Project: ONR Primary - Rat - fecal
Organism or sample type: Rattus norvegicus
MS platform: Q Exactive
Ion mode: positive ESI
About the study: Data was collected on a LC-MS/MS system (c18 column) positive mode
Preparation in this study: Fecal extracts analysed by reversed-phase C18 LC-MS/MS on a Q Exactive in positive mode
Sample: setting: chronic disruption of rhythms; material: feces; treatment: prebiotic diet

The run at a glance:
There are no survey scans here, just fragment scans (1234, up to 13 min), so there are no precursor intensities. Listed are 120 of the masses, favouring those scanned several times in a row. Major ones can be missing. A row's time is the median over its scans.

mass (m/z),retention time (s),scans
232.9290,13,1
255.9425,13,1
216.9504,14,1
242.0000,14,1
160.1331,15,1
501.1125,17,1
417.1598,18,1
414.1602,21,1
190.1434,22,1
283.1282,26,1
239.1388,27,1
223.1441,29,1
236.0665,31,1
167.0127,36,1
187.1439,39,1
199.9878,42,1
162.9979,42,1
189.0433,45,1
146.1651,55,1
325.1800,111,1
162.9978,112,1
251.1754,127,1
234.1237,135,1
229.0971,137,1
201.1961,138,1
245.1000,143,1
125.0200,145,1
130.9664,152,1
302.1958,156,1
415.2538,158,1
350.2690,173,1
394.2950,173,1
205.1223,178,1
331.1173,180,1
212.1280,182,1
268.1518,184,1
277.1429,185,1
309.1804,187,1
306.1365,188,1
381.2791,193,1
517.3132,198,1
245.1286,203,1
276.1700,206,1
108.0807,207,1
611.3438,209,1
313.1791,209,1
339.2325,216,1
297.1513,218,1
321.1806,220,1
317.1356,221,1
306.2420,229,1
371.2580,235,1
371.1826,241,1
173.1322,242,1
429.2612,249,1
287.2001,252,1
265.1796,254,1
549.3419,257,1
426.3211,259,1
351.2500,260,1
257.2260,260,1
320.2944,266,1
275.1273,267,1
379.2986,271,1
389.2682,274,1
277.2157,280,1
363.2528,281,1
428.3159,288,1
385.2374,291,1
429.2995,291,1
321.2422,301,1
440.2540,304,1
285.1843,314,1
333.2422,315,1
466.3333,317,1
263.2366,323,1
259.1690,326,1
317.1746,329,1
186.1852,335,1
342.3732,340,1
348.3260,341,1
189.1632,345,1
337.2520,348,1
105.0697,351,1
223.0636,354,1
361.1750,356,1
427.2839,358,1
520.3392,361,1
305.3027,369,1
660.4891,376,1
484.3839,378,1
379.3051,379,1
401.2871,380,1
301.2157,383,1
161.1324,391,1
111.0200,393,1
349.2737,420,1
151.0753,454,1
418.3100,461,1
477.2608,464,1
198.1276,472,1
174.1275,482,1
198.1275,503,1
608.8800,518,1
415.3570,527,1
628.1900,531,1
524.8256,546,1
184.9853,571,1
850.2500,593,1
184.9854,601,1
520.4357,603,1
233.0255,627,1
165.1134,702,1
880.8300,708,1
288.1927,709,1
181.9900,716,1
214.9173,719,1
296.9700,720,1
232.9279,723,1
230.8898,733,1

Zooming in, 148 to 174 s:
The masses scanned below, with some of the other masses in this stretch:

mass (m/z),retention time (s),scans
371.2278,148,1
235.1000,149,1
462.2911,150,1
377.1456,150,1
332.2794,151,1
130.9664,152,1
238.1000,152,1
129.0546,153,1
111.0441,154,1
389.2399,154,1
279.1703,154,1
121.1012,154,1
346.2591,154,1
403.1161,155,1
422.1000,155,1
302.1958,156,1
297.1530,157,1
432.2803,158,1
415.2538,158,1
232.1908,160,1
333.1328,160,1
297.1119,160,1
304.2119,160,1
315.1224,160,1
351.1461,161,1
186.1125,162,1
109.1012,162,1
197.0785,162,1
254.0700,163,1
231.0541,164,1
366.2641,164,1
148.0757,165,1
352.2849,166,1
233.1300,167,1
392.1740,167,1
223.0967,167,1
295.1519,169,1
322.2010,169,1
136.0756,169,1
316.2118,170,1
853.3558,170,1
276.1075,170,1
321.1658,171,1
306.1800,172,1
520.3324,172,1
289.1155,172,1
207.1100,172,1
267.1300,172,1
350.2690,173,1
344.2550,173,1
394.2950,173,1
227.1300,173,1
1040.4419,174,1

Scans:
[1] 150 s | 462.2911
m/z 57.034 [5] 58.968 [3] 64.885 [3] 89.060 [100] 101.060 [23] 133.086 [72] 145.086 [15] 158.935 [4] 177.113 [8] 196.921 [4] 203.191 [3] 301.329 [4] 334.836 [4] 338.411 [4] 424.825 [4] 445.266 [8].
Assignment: Likely formula C19H40O11 ([M+NH4]+, ion C19H44NO11+). Likely class: Glycerolipids.
Candidates for C19H40O11 [M+NH4]+, with the chance of each: OCCOCCOCCOCCOCC(O)COCCOCCOCCOCCO (in silico) 6%; OCCOCCOCCOCCOCCOCC(O)COCCOCCOCCO (in silico) 5%; none of these 89%
Annotated peaks: 445.266 C19H41O11+; 177.113 C8H17O4+; 145.086 C7H13O3+; 133.086 C6H13O3+; 101.060 C5H9O2+; 89.060 C4H9O2+; 57.034 C3H5O+

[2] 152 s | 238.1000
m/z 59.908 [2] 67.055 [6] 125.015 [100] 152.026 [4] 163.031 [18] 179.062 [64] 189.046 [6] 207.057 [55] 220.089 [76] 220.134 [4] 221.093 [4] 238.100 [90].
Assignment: C13H16ClNO, seen as [M+H]+. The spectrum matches Ketamine, N(C)C1(c2ccccc2Cl)CCCCC1=O (MSI level 2). Belongs to Benzenoids / Benzene and substituted derivatives.
Annotated peaks: 238.100 C13H17ClNO+ precursor; 220.089 C13H15ClN+; 207.057 C12H12ClO+; 189.046 C12H10Cl+; 179.062 C11H12Cl+; 163.031 C10H8Cl+; 152.026 C8H7ClN+; 125.015 C7H6Cl+ chlorobenzyl; 67.055 C5H7+

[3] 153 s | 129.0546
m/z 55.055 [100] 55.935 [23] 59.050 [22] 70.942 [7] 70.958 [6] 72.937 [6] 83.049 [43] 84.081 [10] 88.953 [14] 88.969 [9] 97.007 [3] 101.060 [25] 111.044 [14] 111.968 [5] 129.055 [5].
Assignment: Composition C6H9O3+; not identified further. Another ion of the same compound would help confirm this.
Annotated peaks: 129.055 C6H9O3+ precursor; 111.044 C6H7O2+; 101.060 C5H9O2+; 83.049 C5H7O+; 59.050 C3H7O+; 55.055 C4H7+

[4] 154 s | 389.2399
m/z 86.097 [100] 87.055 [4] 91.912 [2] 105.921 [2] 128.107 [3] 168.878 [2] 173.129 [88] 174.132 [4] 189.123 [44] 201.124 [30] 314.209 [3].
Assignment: Likely formula C17H32N4O6 ([M+H]+, ion C17H33N4O6+). Likely class: Polypeptides.
Candidates for C17H32N4O6 [M+H]+, with the chance of each: CC(C)CC(NC(=O)C(N)CO)C(=O)NC(CC(C)C)C(=O)NCC(=O)O (in silico) 12%; CCC(C)C(NC(=O)C(N)CO)C(=O)NC(CC(C)C)C(=O)NCC(=O)O (in silico) 3%; none of these 85%
Annotated peaks: 201.124 C9H17N2O3+; 189.123 C8H17N2O3+; 173.129 C8H17N2O2+; 86.097 C5H12N+

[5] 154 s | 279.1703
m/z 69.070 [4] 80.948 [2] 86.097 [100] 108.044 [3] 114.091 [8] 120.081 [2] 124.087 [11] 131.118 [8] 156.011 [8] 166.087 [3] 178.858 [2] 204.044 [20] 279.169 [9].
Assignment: Likely formula C15H22N2O3 ([M+H]+, ion C15H23N2O3+).
Candidates for C15H22N2O3 [M+H]+, with the chance of each: H-Ile-Phe, CCC(C)C(N)C(=O)NC(Cc1ccccc1)C(=O)O 16%; H-Leu-Phe-OH, CC(C)CC(N)C(=O)NC(Cc1ccccc1)C(=O)O 12%; none of these 72%
Annotated peaks: 279.169 C15H23N2O3+ precursor; 131.118 C6H15N2O+; 114.091 C6H12NO+; 86.097 C5H12N+

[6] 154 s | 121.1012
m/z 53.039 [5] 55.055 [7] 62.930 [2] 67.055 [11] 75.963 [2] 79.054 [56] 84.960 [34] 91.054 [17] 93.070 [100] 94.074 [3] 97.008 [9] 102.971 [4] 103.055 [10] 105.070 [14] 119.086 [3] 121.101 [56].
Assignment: Composition C9H13+; not identified further.
Annotated peaks: 121.101 C9H13+ precursor; 105.070 C8H9+; 93.070 C7H9+; 91.054 C7H7+; 79.054 C6H7+; 67.055 C5H7+; 55.055 C4H7+; 53.039 C4H5+

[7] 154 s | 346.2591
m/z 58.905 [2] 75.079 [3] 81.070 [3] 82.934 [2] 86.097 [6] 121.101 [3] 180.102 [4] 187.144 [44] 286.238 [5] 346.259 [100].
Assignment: Mass differences fit C2H4O2 to 286.238. Small ions: 121.101 C9H13+, 86.097 C5H12N+, 81.070 C6H9+. No confident formula. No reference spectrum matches.

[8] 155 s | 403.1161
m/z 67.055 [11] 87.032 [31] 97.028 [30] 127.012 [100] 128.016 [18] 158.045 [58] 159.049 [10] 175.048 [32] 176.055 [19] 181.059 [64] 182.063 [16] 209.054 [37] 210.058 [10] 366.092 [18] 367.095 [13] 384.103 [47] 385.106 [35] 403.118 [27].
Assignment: Mass differences fit H2O to 385.106, 2 H2O to 367.095. Small ions: 158.045 C6H8NO4+, 97.028 C5H5O2+, 67.055 C5H7+. No confident formula. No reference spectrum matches.

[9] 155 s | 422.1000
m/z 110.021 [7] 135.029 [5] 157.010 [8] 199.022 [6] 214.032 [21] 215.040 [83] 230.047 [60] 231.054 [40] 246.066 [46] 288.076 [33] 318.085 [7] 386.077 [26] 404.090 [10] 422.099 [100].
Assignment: The ion is best explained as C19H13FN7O4+.
Annotated peaks: 422.099 C19H13FN7O4+ precursor; 404.090 C19H11FN7O3+; 386.077 C19H10N6O4+•; 246.066 C15H8N3O+; 230.047 C10H5FN5O+

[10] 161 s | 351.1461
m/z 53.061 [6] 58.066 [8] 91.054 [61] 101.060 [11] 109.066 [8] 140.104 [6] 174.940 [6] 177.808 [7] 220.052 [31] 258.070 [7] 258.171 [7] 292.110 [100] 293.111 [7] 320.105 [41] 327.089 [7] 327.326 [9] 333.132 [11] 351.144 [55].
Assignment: Mass differences fit CH5N to 320.105. Candidate ion formulas, none certain: C17H24N2O4P+, score 0.87. Top candidate: [M+H]+ of C17H23N2O4P. Assuming C17H24N2O4P+: peaks explained: 320.105 C16H19NO4P+, 292.110 C15H19NO3P+, 109.066 C7H9O+, 91.054 C7H7+, 58.066 C3H8N+. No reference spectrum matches.

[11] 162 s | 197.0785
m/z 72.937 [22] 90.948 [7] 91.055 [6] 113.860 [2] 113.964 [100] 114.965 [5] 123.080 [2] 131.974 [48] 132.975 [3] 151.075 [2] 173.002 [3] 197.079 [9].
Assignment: Reads as inorganic or metal-containing ion.

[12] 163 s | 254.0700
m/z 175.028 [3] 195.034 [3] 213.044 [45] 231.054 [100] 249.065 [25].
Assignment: Reads as metal adduct ion.

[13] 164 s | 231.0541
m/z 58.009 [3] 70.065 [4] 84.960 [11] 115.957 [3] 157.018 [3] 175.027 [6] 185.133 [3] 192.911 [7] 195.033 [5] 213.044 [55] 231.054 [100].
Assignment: Reads as metal adduct ion.

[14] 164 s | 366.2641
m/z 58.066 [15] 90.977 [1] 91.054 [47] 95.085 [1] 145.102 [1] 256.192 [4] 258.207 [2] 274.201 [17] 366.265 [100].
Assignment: Best ion formula, uncertain: C21H36NO4+.
Annotated peaks: 366.265 C21H36NO4+ precursor; 274.201 C14H28NO4+; 91.054 C7H7+; 58.066 C3H8N+

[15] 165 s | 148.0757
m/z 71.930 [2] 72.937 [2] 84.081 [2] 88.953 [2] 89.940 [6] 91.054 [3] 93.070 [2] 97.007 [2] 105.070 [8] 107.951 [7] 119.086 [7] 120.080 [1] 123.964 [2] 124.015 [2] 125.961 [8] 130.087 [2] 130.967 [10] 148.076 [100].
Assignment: Best ion formula, uncertain: C9H10NO+.

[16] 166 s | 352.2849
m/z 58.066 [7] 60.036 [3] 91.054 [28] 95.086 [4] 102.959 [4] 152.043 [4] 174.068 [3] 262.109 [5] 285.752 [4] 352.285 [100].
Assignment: Best ion formula, uncertain: C21H38NO3+.
Candidates for C21H38NO3 [M]+, with the chance of each: C[N+](C)(CCCCCCCCC(CO)(CO)CO)Cc1ccccc1 (in silico) 12%; C[N+](C)(CCCCCCCCCC(O)C(O)CO)Cc1ccccc1 (in silico) 3%; none of these 85%
Annotated peaks: 352.285 C21H38NO3+ precursor; 95.086 C7H11+; 91.054 C7H7+; 58.066 C3H8N+

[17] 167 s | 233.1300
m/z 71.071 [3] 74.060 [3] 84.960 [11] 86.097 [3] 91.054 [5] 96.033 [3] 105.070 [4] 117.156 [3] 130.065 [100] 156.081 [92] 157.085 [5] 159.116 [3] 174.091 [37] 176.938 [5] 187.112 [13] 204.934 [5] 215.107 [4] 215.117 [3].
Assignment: Small ions: 156.081 C11H10N+, 130.065 C9H8N+. Often a marker: 130.065 (indole methylene); isomers are possible. No confident formula. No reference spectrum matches.

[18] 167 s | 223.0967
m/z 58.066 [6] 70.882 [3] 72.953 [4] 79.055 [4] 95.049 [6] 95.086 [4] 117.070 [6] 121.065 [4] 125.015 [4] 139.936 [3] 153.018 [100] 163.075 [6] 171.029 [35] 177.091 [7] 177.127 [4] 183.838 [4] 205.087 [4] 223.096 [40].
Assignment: Composition C12H15O4+; not identified further.
Candidates for C12H14O4 [M+H]+, with the chance of each: 7-methyl-2-propyl-2,3-dihydropyrano[4,3-b]pyran-4,5-dione, CCCC1CC(=O)c2c(cc(C)oc2=O)O1 22%; 4-hydroxy-6-methyl-3-[(E)-4-methylpent-2-enoyl]pyran-2-one, Cc1cc(O)c(C(=O)C=CC(C)C)c(=O)o1 19%; 5,7-dihydroxy-2-propyl-2,3-dihydrochromen-4-one, CCCC1CC(=O)c2c(O)cc(O)cc2O1 7%; 3-hex-2-enoyl-4-hydroxy-6-methylpyran-2-one, CCCC=CC(=O)c1c(O)cc(C)oc1=O 4%; Cc1cc2c(c(=O)o1)C(=O)CC(C(C)C)O2 3%; none of these 45%
Annotated peaks: 223.096 C12H15O4+ precursor; 177.091 C11H13O2+; 163.075 C10H11O2+; 153.018 C7H5O4+; 121.065 C8H9O+; 117.070 C9H9+; 95.086 C7H11+; 95.049 C6H7O+; 79.055 C6H7+

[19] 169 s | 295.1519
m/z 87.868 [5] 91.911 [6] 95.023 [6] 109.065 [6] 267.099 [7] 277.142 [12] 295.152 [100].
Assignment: Best ion formula, uncertain: C14H24NaO5+. This scan alone may not settle the call.

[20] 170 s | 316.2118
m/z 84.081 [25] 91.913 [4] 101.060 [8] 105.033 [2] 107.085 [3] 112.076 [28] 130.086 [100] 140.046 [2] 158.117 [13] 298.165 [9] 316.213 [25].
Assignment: Likely formula C16H29NO5 ([M+H]+, ion C16H30NO5+).
Annotated peaks: 316.213 C16H30NO5+ precursor; 158.117 C8H16NO2+; 130.086 C6H12NO2+; 112.076 C6H10NO+; 101.060 C5H9O2+; 84.081 C5H10N+

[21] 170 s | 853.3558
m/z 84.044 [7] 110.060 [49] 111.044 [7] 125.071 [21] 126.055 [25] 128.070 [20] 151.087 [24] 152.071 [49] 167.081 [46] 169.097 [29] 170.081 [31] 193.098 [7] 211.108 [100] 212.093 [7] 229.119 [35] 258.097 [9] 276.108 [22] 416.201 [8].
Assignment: Best ion formula, uncertain: C35H57N4O20+.
Annotated peaks: 416.201 C30H26NO+; 276.108 C11H18NO7+; 258.097 C11H16NO6+; 229.119 C10H17N2O4+; 212.093 C10H14NO4+; 211.108 C10H15N2O3+; 193.098 C10H13N2O2+; 170.081 C8H12NO3+; 169.097 C8H13N2O2+; 167.081 C8H11N2O2+; 152.071 C8H10NO2+; 151.087 C8H11N2O+; 128.070 C6H10NO2+; 126.055 C6H8NO2+; 125.071 C6H9N2O+; 111.044 C6H7O2+; 110.060 C6H8NO+; 84.044 C4H6NO+

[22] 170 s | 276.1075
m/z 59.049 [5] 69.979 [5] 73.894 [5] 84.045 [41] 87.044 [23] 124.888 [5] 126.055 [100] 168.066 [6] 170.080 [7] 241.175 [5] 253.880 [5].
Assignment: Composition C11H18NO7+; not identified further.
Candidates for C11H17NO7 [M+H]+, with the chance of each: CC(O)=NC1C2OCC(O2)C(O)C1OC(C)C(=O)O 15%; C=CC(=O)N(C(C)=O)C1C(O)OC(CO)C(O)C1O 6%; none of these 79%
Annotated peaks: 170.080 C8H12NO3+; 168.066 C8H10NO3+; 126.055 C6H8NO2+; 87.044 C4H7O2+; 84.045 C4H6NO+; 59.049 C3H7O+

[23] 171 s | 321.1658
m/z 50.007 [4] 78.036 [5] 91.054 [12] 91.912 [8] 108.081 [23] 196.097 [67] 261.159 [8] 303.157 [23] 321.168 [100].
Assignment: Mass differences fit H2O to 303.157. Small ions: 108.081 C7H10N+, 91.054 C7H7+. Often a marker: 91.054 (benzyl or tropylium); isomers are possible. No confident formula. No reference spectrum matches.

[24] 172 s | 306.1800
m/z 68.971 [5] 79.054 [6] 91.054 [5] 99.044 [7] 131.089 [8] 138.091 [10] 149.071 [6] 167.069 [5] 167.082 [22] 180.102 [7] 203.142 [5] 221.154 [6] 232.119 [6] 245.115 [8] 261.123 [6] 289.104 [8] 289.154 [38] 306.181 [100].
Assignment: Best ion formula, uncertain: C16H24N3O3+. This scan alone may not settle the call.
Annotated peaks: 306.181 C16H24N3O3+ precursor; 261.123 C14H17N2O3+; 221.154 C14H21O2+; 203.142 C12H17N3+•; 180.102 C10H14NO2+; 167.082 C8H11N2O2+; 167.069 C7H9N3O2+•; 149.071 C8H9N2O+; 138.091 C8H12NO+; 99.044 C5H7O2+; 91.054 C7H7+; 79.054 C6H7+

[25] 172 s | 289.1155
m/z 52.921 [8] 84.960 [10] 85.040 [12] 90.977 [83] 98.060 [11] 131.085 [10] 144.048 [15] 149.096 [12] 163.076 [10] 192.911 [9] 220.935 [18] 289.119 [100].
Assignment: Small ions: 149.096 C10H13O+, 131.085 C10H11+, 98.060 C5H8NO+, 85.040 C3H5N2O+. No confident formula. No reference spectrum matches.

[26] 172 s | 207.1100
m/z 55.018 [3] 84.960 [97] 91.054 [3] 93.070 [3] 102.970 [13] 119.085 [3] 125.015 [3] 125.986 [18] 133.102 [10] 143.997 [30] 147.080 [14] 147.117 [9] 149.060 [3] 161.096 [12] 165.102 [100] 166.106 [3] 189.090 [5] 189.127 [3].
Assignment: Small ions: 165.102 C9H13N2O+, 147.117 C11H15+, 133.102 C10H13+. No confident formula. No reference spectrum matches.

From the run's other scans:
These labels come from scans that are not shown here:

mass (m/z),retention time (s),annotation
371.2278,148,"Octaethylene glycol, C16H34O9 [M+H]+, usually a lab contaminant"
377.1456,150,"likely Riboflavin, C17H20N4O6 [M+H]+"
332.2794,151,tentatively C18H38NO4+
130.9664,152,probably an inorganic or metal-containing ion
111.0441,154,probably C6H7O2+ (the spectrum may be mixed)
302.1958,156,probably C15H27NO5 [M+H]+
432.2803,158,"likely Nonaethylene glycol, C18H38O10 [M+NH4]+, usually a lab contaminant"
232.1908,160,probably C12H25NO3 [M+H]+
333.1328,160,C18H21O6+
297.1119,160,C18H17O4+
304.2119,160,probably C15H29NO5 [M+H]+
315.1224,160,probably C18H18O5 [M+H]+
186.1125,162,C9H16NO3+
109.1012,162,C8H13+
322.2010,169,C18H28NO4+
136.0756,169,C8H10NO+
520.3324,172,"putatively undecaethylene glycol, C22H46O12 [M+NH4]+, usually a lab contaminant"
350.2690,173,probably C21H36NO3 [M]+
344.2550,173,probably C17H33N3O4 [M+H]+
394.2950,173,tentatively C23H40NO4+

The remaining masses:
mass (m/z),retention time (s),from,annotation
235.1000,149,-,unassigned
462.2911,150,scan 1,probably C19H40O11 [M+NH4]+
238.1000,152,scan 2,"putatively Ketamine, C13H16ClNO [M+H]+"
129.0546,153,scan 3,probably C6H9O3+
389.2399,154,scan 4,probably C17H32N4O6 [M+H]+
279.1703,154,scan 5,probably C15H22N2O3 [M+H]+
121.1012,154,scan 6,C9H13+
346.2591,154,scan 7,unassigned
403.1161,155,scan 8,unassigned
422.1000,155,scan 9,C19H13FN7O4+
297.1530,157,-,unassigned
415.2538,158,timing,"probably [M+H]+ of the molecule that gives 432.2803 (likely Nonaethylene glycol), usually a lab contaminant"
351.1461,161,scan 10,unassigned
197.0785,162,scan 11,probably an inorganic or metal-containing ion
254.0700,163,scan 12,probably a metal adduct ion
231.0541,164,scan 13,probably a metal adduct ion
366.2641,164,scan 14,tentatively C21H36NO4+
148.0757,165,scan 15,tentatively C9H10NO+
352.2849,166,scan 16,tentatively C21H38NO3+
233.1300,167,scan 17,unassigned
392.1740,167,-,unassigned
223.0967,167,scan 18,C12H15O4+
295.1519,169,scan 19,tentatively C14H24NaO5+
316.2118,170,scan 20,probably C16H29NO5 [M+H]+
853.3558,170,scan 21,tentatively C35H57N4O20+
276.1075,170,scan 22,C11H18NO7+
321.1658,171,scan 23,unassigned
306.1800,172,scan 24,tentatively C16H24N3O3+
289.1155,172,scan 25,unassigned
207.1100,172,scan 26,unassigned
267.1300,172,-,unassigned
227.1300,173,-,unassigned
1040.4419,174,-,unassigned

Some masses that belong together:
- At 158 s, 2 masses probably come from one molecule, likely Nonaethylene glycol (C18H38O10), usually a lab contaminant: 432.2803 [M+NH4]+ and 415.2538 [M+H]+.